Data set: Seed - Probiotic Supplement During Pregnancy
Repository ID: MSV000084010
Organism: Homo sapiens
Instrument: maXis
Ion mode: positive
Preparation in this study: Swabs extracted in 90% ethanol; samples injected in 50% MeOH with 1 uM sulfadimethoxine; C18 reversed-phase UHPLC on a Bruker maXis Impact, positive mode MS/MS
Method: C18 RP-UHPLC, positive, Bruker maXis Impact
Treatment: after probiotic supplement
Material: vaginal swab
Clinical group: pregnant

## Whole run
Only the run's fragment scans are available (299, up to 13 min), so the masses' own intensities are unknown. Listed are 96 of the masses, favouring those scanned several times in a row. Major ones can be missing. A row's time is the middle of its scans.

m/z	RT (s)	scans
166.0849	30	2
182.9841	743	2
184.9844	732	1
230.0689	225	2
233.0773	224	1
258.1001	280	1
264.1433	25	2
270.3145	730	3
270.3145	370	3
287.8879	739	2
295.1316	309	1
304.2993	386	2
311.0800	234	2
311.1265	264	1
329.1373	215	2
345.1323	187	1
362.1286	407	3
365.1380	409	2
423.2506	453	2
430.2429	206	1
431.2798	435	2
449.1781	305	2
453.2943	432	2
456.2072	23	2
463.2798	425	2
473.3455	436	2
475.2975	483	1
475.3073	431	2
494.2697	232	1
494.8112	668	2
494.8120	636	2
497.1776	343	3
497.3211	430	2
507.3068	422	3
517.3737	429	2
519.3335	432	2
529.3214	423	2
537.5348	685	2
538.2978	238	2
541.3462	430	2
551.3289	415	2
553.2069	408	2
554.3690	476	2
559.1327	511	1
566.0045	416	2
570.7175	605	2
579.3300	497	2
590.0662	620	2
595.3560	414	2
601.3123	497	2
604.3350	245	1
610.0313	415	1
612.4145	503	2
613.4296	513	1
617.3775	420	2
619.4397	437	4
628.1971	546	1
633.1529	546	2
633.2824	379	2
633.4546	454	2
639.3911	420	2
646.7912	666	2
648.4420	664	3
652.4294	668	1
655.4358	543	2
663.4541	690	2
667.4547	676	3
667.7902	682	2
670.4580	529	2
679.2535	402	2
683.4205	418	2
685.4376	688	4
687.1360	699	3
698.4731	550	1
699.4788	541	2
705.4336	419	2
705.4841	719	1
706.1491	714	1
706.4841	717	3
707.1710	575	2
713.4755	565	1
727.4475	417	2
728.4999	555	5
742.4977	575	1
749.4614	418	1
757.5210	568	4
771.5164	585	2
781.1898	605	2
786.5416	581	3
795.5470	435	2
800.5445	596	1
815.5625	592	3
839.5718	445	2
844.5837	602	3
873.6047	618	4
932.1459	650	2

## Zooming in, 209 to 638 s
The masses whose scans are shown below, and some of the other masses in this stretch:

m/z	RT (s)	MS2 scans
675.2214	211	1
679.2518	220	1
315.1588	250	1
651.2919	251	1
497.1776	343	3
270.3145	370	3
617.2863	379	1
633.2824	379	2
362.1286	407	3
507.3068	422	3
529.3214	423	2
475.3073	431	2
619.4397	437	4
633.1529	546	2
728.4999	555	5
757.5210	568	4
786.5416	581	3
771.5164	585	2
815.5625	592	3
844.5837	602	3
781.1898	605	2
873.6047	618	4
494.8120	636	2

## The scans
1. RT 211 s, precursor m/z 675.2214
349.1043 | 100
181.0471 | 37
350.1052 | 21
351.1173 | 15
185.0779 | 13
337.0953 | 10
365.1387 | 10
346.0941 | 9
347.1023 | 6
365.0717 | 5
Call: Tentative formulas, best first: C23H39N4O19+ 0.12. Neutral losses: C12H20O10 to 351.1173.

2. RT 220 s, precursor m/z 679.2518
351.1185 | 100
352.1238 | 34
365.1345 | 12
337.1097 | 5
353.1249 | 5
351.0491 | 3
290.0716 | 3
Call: Ion formula probably C38H40NaO10+. Estimated probability 0.60.

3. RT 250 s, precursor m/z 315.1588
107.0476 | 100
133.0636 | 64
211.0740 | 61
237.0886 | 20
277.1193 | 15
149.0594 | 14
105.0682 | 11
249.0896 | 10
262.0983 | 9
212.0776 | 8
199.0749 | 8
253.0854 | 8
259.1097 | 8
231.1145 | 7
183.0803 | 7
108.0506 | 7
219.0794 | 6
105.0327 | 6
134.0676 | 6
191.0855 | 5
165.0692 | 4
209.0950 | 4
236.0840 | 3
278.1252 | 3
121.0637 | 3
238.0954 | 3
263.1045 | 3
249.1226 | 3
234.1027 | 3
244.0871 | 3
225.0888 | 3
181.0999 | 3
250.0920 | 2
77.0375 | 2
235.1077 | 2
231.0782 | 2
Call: [M+H]+ of C19H22O4; probably Platyphyllonol, O=C(CCc1ccc(O)cc1)CC(O)CCc1ccc(O)cc1 or a near isomer. Estimated probability 0.73.
Assigned peaks:
253.0854 C16H13O3+
249.0896 C17H13O2+
237.0886 C16H13O2+
231.1145 C18H15+
219.0794 C16H11O+
211.0740 C14H11O2+
199.0749 C13H11O2+
183.0803 C13H11O+
149.0594 C9H9O2+
133.0636 C9H9O+
107.0476 C7H7O+
105.0682 C8H9+
105.0327 C7H5O+
Possible structures for C19H22O4 [M+H]+ (probability):
Platyphyllonol, O=C(CCc1ccc(O)cc1)CC(O)CCc1ccc(O)cc1, p=37%
not listed, p=63%

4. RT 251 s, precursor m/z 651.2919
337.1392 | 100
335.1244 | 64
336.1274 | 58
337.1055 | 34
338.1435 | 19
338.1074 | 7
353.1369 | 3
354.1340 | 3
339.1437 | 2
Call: Appears at about the same time as scan 3, and together they fit one molecule, C19H22O4, as [M+H]+ there and [2M+Na]+ here. [2M+Na]+ of C19H22O4; probably Platyphyllonol, O=C(CCc1ccc(O)cc1)CC(O)CCc1ccc(O)cc1 or a near isomer. This ion alone may not settle the call. Estimated probability 0.71.
Assigned peaks:
337.1392 C19H22NaO4+

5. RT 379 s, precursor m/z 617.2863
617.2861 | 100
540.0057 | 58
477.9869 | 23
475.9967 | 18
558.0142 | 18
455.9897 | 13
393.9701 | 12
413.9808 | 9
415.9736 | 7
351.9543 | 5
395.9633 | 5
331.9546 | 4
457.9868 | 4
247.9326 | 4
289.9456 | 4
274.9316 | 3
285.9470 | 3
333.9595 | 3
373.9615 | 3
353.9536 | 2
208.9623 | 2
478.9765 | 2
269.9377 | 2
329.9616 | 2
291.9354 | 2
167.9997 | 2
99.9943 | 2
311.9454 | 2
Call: Ion formula probably C38H42NaO6+. This ion alone may not settle the call. Some main peaks are unassigned, so the spectrum may be mixed.

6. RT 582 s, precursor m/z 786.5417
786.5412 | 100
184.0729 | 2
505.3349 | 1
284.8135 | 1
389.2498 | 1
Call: Ion formula probably C44H78NNaO7P+. This ion alone may not settle the call. Estimated probability 0.72.

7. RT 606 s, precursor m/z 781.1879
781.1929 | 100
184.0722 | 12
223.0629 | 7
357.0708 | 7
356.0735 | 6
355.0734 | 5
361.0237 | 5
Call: Likely siloxane background ion. This scan alone may not settle the call. Estimated probability 0.91.

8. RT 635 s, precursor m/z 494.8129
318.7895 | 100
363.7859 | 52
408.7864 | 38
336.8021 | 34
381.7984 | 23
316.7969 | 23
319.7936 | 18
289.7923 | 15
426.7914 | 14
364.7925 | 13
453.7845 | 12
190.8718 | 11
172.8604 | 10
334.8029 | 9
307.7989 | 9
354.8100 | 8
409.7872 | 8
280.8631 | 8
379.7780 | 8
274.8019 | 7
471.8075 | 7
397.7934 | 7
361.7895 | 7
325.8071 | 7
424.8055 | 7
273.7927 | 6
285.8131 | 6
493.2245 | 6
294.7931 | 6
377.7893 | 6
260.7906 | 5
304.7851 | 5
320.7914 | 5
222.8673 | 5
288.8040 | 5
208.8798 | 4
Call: Likely inorganic or metal-containing ion. Estimated probability 0.80.

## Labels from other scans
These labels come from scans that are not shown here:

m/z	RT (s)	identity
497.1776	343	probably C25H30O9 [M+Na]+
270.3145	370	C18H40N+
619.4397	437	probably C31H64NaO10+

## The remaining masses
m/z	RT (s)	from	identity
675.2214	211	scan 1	unknown
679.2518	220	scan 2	tentatively C38H40NaO10+
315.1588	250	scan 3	likely Platyphyllonol or an isomer, C19H22O4 [M+H]+
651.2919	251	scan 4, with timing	probably [2M+Na]+ of the molecule that gives 315.1588 (likely Platyphyllonol or an isomer)
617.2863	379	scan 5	tentatively C38H42NaO6+ (the spectrum may be mixed)
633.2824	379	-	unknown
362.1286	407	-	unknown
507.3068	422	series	likely an ethoxylated polymer, in a series 44.026 Da apart in neutral mass
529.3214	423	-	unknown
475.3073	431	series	likely an ethoxylated polymer, in a series 44.026 Da apart in neutral mass
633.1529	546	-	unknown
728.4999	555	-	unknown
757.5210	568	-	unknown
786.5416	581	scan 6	tentatively C44H78NNaO7P+
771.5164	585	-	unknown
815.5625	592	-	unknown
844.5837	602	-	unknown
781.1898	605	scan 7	probably a siloxane background ion
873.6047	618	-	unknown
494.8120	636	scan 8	probably an inorganic or metal-containing ion

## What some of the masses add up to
- At 250 s, 2 masses probably come from one molecule, likely Platyphyllonol or an isomer (C19H22O4): 315.1588 [M+H]+ and 651.2919 [2M+Na]+.